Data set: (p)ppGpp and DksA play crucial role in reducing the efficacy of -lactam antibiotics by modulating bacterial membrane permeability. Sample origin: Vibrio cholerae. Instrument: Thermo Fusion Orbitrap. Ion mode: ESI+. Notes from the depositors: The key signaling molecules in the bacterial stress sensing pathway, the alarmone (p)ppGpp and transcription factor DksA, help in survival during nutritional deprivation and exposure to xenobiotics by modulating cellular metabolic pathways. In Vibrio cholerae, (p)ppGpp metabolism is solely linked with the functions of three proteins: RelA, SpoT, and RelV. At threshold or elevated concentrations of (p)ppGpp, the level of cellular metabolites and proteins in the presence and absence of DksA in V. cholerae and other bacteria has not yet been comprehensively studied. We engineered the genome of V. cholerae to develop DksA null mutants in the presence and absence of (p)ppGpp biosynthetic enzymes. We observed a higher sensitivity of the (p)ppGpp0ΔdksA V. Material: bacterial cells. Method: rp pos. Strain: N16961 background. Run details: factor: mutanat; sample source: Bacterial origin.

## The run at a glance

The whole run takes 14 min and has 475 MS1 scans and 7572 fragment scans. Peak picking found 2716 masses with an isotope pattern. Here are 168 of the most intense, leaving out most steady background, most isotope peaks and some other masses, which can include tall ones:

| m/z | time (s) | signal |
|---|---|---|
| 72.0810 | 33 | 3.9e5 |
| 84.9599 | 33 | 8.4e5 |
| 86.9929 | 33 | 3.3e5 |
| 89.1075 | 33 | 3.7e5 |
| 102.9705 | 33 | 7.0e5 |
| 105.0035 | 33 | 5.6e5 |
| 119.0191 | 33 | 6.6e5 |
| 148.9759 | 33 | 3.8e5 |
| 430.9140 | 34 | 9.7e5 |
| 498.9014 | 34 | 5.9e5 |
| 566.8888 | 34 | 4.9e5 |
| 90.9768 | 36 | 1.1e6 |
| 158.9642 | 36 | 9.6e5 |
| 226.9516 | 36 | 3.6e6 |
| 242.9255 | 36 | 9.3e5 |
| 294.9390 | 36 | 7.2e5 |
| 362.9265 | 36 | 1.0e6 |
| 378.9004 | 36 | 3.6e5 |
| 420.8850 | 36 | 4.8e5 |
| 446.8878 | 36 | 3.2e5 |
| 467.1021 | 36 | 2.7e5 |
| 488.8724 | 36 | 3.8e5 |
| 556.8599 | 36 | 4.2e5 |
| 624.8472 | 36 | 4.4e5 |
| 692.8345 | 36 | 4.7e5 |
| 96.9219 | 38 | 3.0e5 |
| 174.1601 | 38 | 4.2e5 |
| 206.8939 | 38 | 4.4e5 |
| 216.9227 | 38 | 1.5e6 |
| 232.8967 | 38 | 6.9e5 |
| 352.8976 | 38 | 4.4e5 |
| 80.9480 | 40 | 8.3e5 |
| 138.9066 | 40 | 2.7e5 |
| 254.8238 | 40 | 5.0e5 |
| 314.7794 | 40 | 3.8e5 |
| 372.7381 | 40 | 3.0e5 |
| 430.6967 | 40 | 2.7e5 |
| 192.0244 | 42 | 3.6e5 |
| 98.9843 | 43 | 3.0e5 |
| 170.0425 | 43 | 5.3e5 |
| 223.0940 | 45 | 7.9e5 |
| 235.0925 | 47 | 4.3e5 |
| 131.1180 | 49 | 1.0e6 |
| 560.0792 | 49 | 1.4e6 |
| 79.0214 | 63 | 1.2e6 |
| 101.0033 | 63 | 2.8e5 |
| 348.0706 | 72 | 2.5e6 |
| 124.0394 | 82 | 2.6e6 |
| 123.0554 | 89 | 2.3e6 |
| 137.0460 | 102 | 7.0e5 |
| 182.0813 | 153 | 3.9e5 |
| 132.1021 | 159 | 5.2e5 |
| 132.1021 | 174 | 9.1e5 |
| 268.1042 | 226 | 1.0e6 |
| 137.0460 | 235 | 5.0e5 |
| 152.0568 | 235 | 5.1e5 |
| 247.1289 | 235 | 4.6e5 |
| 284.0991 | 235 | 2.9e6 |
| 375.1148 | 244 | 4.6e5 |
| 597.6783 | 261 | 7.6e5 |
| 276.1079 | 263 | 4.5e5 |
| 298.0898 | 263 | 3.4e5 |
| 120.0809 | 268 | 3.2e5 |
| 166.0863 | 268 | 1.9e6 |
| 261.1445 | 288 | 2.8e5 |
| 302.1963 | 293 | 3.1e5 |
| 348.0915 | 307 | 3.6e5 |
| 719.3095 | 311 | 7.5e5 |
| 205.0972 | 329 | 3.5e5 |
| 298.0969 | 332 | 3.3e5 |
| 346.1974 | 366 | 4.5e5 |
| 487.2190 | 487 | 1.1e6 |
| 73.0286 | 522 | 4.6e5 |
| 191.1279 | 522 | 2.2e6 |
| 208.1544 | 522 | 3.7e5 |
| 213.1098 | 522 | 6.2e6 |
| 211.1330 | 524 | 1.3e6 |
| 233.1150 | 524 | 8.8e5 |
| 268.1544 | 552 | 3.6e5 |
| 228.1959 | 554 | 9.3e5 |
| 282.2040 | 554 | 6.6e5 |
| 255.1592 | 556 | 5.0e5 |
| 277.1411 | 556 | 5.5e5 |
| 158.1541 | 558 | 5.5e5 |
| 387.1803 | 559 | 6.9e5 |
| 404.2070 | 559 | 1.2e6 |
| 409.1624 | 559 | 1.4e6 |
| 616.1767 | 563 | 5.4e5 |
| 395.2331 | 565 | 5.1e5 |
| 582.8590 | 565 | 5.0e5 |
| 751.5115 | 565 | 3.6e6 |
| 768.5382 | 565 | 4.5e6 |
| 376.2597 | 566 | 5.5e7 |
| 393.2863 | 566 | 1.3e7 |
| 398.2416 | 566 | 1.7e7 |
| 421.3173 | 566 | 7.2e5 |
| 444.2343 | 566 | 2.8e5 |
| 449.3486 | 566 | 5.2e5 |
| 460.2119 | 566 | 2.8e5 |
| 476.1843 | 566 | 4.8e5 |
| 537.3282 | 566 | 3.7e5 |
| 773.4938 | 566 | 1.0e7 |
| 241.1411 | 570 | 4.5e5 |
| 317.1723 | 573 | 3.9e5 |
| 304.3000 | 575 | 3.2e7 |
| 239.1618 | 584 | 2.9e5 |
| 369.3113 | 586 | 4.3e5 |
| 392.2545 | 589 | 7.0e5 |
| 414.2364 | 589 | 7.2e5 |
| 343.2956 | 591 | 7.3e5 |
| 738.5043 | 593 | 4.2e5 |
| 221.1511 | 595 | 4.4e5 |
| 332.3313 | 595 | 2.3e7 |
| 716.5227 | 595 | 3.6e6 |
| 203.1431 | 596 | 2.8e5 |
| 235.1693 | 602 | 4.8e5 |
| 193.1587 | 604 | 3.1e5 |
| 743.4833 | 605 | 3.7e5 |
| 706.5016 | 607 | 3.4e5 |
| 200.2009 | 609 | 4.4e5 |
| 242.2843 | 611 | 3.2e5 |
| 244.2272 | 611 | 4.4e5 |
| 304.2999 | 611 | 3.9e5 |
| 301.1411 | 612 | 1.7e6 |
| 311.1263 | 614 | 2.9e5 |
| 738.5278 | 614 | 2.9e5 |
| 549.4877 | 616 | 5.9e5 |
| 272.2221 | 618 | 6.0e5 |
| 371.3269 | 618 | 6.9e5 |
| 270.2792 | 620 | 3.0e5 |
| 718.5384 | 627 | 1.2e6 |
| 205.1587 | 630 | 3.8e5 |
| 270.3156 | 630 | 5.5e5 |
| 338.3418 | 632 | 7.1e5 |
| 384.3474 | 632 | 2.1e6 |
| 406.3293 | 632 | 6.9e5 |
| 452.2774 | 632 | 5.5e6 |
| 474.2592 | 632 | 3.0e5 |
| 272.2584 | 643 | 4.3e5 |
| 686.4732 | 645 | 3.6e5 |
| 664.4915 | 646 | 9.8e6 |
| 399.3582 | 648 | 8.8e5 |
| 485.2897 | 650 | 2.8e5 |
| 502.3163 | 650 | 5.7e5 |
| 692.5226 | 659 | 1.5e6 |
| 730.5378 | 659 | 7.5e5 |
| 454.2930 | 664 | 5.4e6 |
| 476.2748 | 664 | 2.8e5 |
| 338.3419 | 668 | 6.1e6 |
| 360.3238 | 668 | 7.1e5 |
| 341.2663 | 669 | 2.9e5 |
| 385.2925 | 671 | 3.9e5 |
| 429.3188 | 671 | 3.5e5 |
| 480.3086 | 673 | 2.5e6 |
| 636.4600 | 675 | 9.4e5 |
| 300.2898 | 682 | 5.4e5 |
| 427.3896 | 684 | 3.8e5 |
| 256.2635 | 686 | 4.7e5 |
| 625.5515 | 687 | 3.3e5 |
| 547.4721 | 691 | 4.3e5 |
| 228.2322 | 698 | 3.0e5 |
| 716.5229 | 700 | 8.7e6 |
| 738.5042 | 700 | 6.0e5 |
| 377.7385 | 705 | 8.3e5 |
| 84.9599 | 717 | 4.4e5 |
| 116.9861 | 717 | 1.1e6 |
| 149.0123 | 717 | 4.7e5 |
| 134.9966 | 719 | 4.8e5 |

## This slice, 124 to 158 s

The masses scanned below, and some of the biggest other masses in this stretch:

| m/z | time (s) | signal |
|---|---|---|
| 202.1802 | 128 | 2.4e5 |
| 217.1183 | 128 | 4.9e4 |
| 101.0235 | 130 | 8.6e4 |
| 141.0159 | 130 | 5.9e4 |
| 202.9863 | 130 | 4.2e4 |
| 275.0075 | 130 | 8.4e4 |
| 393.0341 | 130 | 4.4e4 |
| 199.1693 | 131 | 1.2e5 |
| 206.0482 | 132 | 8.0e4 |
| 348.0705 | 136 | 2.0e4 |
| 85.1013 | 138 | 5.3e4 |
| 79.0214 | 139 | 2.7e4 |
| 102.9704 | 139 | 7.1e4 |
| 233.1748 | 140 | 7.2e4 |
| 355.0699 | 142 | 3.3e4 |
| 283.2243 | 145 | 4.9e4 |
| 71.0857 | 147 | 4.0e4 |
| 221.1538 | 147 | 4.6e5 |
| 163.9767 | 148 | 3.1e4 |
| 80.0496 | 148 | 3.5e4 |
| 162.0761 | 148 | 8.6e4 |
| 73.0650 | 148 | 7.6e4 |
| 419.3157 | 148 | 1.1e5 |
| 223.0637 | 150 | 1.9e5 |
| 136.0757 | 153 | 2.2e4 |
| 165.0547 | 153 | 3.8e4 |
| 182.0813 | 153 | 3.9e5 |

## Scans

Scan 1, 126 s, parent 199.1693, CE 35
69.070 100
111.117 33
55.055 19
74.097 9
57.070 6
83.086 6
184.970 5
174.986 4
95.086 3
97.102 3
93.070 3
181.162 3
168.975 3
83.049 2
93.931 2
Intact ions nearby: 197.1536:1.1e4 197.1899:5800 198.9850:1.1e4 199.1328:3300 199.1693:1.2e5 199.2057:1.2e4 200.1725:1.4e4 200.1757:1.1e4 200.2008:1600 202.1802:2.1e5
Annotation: Ion formula C12H23O2+; adduct and structure open. Confidence 1.00.
Fragment ions: 55.055 C4H7+; 57.070 C4H9+; 69.070 C5H9+; 83.086 C6H11+; 111.117 C8H15+

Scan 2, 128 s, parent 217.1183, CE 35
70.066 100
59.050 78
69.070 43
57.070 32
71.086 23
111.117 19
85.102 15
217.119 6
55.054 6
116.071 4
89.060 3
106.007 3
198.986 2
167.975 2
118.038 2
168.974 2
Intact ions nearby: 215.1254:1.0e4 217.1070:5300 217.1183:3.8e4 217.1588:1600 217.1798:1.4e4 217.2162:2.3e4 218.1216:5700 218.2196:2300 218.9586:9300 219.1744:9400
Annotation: Likely formula C9H16N2O4 ([M+H]+, ion C9H17N2O4+). Confidence 0.72. The spectrum may be mixed.
Fragment ions: 55.054 C4H7+; 57.070 C4H9+; 59.050 C3H7O+; 69.070 C5H9+; 70.066 C4H8N+; 71.086 C5H11+; 85.102 C6H13+; 111.117 C8H15+; 217.119 precursor

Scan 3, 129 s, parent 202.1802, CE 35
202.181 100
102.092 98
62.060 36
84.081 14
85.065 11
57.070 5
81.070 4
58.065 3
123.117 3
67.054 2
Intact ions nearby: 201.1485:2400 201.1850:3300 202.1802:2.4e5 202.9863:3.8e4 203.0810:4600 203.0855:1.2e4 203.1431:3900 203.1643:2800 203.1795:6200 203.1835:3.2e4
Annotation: C11H23NO2, seen as [M+H]+. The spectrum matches 4-Hydroxy-1-(2-hydroxyethyl)-2,2,6,6-tetramethylpiperidine, CC1(C)CC(O)CC(C)(C)N1CCO (MSI level 2).
Fragment ions: 57.070 C4H9+; 58.065 C3H8N+; 62.060 C2H8NO+; 67.054 C5H7+; 81.070 C6H9+; 84.081 C5H10N+ tetrahydropyridinium (piperidine type); 85.065 C5H9O+; 102.092 C5H12NO+; 123.117 C9H15+; 202.181 precursor

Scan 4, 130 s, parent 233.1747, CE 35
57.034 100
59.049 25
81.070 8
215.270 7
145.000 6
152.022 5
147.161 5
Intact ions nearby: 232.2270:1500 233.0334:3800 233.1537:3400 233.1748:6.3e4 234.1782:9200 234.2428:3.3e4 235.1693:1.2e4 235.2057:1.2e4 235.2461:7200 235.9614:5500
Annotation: Ion formula C12H25O4+; adduct and structure open. Confidence 0.98.
Fragment ions: 57.034 C3H5O+; 59.049 C3H7O+; 81.070 C6H9+
Ranked candidates: C=CCOCC(C)OCC(C)OCC(C)O as [M+H]+, p=0.05; Tetrapropylene glycol, CC(O)COC(C)COC(C)COC(C)CO as [M+H-H2O]+, p=0.05; not listed, p=0.90

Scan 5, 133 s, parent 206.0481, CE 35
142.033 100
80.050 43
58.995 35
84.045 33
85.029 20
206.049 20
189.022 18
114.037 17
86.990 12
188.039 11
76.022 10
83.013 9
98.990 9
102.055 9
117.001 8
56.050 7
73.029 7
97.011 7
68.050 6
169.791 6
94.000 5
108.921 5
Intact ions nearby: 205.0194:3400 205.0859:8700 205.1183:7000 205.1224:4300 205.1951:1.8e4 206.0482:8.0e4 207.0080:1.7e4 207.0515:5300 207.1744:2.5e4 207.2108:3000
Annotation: Likely formula C7H11NO4S ([M+H]+, ion C7H12NO4S+). Confidence 0.91. Class: Carboxylic acids and derivatives.
Fragment ions: 56.050 C3H6N+; 58.995 C2H3S+; 68.050 C4H6N+; 73.029 C3H5O2+; 76.022 C2H6NS+; 80.050 C5H6N+; 83.013 C4H3O2+; 84.045 C4H6NO+; 85.029 C4H5O2+; 86.990 C3H3OS+; 97.011 C5H5S+; 98.990 C4H3OS+; 102.055 C4H8NO2+; 114.037 C5H8NS+; 117.001 C4H5O2S+; 142.033 C6H8NOS+; 188.039 C7H10NO3S+; 189.022 C7H9O4S+; 206.049 precursor
Ranked candidates for C7H11NO4S [M+H]+: 4-[[(1R)-1-carboxy-2-sulfanylethyl]amino]but-2-enoic acid, O=C(O)C=CCNC(CS)C(=O)O, p=0.17; O=C(O)CCC1NC(C(=O)O)CS1 (in silico), p=0.13; 4-[(2R)-2-amino-2-carboxyethyl]sulfanylbut-2-enoic acid, NC(CSCC=CC(=O)O)C(=O)O, p=0.04; not listed, p=0.66

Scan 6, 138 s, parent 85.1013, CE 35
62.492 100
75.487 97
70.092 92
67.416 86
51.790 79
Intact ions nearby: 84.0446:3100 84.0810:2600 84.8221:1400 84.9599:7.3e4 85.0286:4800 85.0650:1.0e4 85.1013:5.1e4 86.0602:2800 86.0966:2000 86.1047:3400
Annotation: Ion formula C6H13+; adduct and structure open. A better scan would help confirm this. Some main peaks are unassigned, so the spectrum may be mixed. The spectrum may be mixed.

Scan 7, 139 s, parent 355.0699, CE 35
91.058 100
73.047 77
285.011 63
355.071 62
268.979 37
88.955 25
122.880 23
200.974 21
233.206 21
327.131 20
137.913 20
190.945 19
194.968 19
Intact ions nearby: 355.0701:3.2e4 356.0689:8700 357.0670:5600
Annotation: Likely siloxane background ion. Confidence 0.95.

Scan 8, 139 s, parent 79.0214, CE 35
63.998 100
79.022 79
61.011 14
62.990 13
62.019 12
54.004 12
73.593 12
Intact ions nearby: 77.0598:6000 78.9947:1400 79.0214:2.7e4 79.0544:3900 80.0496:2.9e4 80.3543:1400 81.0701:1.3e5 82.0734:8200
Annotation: [M+H]+ of C2H6OS, probably Dimethyl sulfoxide, C[S+](C)[O-]. Confidence 0.89.
Fragment ions: 61.011 C2H5S+; 62.990 CH3OS+; 79.022 precursor
Ranked candidates for C2H6OS [M+H]+: Dimethyl sulfoxide, C[S+](C)[O-], p=0.89; not listed, p=0.11

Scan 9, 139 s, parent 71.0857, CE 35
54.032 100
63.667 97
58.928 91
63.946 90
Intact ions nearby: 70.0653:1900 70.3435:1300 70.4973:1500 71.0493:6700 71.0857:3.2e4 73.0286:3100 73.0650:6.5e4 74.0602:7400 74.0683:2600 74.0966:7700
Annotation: Best ion formula, uncertain: C5H11+. Some main peaks are unassigned, so the spectrum may be mixed.

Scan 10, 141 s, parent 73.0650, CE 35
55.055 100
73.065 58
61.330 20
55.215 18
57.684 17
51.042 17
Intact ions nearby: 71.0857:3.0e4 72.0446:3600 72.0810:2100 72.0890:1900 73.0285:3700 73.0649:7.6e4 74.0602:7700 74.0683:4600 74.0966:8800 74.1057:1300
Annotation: Likely formula C4H8O ([M+H]+, ion C4H9O+). A better scan would help confirm this. Confidence 0.84.
Fragment ions: 55.055 C4H7+; 73.065 precursor
Ranked candidates for C4H8O [M+H]+: 2-methylpropanal, CC(C)C=O, p=0.23; Butanal, CCCC=O, p=0.22; Cyclobutanol, OC1CCC1, p=0.08; Butanone, CCC(C)=O, p=0.07; not listed, p=0.40

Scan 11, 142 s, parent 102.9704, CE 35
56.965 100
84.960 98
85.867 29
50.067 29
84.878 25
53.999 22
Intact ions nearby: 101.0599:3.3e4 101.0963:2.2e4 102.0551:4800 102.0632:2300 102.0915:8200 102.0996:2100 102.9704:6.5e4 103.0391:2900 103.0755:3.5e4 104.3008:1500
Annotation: Likely inorganic or metal-containing ion. Confidence 0.65.

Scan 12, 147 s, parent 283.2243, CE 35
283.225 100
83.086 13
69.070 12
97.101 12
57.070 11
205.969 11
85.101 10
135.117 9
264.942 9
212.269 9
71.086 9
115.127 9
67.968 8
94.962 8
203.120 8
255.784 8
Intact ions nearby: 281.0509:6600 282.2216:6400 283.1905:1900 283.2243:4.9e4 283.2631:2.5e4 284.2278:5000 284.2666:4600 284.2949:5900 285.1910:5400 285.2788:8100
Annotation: Likely formula C15H32O3 ([M+Na]+, ion C15H32NaO3+). Another ion of the same compound would help confirm this. Confidence 0.90.
Fragment ions: 57.070 C4H9+; 69.070 C5H9+; 71.086 C5H11+; 83.086 C6H11+; 85.101 C6H13+; 97.101 C7H13+; 135.117 C10H15+; 283.225 precursor

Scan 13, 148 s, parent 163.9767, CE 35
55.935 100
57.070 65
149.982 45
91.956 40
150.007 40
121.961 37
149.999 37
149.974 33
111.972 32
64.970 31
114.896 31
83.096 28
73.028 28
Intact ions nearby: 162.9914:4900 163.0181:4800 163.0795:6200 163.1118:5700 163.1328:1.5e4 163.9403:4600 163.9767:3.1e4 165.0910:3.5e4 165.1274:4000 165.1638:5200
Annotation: Likely inorganic or metal-containing ion. Confidence 0.65.

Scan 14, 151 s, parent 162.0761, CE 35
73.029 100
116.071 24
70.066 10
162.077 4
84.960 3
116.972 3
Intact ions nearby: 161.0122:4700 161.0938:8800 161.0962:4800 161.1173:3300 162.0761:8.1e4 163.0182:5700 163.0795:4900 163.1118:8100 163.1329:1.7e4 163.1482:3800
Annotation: Ion formula C6H12NO4+; adduct and structure open. Confidence 0.99.
Fragment ions: 70.066 C4H8N+; 73.029 C3H5O2+; 116.071 C5H10NO2+; 162.077 precursor

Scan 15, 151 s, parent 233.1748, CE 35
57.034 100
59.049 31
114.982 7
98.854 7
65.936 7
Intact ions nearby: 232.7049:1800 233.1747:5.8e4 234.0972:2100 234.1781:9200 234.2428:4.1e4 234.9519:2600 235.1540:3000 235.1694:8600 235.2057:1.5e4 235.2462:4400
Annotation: Ion formula C12H25O4+; adduct and structure open. Confidence 0.95.
Fragment ions: 57.034 C3H5O+; 59.049 C3H7O+
Ranked candidates: CC=COC(C)COCC(C)OCC(C)O as [M+H]+ (in silico), p=0.06; Tetrapropylene glycol, CC(O)COC(C)COC(C)COC(C)CO as [M+H-H2O]+, p=0.06; 3-[3-(3-prop-2-enoxypropoxy)propoxy]propan-1-ol, C=CCOCCCOCCCOCCCO as [M+H]+, p=0.04; not listed, p=0.84

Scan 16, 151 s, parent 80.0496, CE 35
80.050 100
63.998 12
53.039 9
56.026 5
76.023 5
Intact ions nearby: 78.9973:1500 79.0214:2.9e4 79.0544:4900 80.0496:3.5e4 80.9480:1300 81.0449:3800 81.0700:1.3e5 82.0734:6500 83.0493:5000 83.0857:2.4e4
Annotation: Best ion formula, uncertain: C5H6N+.

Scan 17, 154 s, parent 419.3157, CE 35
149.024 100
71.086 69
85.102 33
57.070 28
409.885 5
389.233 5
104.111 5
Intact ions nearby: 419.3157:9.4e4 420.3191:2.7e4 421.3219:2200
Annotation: Formula only (level 4): C26H42O4, [M+H]+.
Fragment ions: 57.070 C4H9+; 71.086 C5H11+; 85.102 C6H13+; 149.024 C8H5O3+

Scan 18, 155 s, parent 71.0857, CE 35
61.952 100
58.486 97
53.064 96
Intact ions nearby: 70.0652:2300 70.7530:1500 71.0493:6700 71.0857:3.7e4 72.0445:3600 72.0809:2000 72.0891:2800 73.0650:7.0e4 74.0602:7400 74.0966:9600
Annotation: Best ion formula, uncertain: C5H11+. Possibly formed in the source. Some main peaks are unassigned, so the spectrum may be mixed.

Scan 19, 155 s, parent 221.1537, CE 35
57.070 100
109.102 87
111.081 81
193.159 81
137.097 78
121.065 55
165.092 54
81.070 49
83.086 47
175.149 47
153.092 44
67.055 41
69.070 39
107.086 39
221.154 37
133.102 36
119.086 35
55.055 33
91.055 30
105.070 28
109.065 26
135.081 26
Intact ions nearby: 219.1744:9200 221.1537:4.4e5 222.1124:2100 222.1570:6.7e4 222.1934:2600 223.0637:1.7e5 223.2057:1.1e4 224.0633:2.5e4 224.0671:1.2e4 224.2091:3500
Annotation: Ion formula C14H21O2+; adduct and structure open. Confidence 1.00.
Fragment ions: 55.055 C4H7+; 57.070 C4H9+; 67.055 C5H7+; 69.070 C5H9+; 81.070 C6H9+; 83.086 C6H11+; 91.055 C7H7+; 105.070 C8H9+; 107.086 C8H11+; 109.065 C7H9O+; 109.102 C8H13+; 111.081 C7H11O+; 119.086 C9H11+; 121.065 C8H9O+; 133.102 C10H13+; 135.081 C9H11O+; 137.097 C9H13O+; 153.092 C9H13O2+; 165.092 C10H13O2+; 175.149 C13H19+; 193.159 C13H21O+; 221.154 precursor

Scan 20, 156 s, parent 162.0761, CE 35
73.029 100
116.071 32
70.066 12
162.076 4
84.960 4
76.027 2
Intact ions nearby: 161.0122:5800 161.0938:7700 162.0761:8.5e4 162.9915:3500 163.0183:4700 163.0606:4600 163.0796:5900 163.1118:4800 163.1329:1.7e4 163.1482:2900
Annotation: Ion formula C6H12NO4+; adduct and structure open. Confidence 0.99.
Fragment ions: 70.066 C4H8N+; 73.029 C3H5O2+; 116.071 C5H10NO2+; 162.076 precursor

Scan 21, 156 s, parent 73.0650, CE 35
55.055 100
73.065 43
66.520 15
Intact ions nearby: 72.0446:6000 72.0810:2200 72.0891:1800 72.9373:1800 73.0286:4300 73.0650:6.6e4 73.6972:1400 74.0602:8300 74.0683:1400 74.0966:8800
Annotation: Ion formula C4H9O+; adduct and structure open. A better scan would help confirm this. Confidence 0.97.
Fragment ions: 55.055 C4H7+; 73.065 precursor
Ranked candidates for C4H8O [M+H]+: 2-methylpropanal, CC(C)C=O, p=0.13; Butanone, CCC(C)=O, p=0.07; Butanal, CCCC=O, p=0.03; not listed, p=0.77

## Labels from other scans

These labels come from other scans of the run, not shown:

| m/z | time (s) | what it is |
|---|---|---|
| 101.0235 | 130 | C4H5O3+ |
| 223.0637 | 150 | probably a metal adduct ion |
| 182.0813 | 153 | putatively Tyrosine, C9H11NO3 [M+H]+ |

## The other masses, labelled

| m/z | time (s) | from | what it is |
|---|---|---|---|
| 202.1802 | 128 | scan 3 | putatively 4-Hydroxy-1-(2-hydroxyethyl)-2,2,6,6-tetramethylpiperidine, C11H23NO2 [M+H]+, usually a lab contaminant |
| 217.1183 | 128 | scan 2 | probably C9H16N2O4 [M+H]+ (the spectrum may be mixed) |
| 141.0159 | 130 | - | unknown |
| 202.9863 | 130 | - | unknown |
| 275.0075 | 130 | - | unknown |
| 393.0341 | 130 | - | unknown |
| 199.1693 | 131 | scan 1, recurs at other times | C12H23O2+ (perhaps background, or a peak's tail) |
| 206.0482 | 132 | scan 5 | probably C7H11NO4S [M+H]+ |
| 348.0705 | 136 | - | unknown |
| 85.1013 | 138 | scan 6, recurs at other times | probably C6H13+ (the spectrum may be mixed) (perhaps background, or a peak's tail) |
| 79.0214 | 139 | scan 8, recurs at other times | likely Dimethyl sulfoxide, C2H6OS [M+H]+, usually a lab contaminant (perhaps background, or a peak's tail) |
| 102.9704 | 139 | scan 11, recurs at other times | probably an inorganic or metal-containing ion (perhaps background, or a peak's tail) |
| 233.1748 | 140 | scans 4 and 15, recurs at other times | C12H25O4+ (perhaps background, or a peak's tail) |
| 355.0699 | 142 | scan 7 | probably a siloxane background ion |
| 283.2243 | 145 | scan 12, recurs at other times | probably C15H32O3 [M+Na]+ (perhaps background, or a peak's tail) |
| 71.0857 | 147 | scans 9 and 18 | tentatively C5H11+ (the spectrum may be mixed) |
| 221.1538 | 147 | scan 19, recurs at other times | C14H21O2+ (perhaps background, or a peak's tail) |
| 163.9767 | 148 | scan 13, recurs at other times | probably an inorganic or metal-containing ion (perhaps background, or a peak's tail) |
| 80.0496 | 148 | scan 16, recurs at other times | tentatively C5H6N+ (perhaps background, or a peak's tail) |
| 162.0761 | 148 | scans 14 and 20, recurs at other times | C6H12NO4+ (perhaps background, or a peak's tail) |
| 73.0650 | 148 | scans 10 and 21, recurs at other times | probably C4H8O [M+H]+ (perhaps background, or a peak's tail) |
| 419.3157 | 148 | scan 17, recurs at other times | probably C26H42O4 [M+H]+ (perhaps background, or a peak's tail) |
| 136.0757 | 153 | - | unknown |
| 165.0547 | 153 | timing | probably [M+H-NH3]+ of the molecule that gives 182.0813 (putatively Tyrosine) |

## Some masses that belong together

- At 153 s, 2 masses probably come from one molecule, putatively Tyrosine (C9H11NO3): 182.0813 [M+H]+ and 165.0547 [M+H-NH3]+.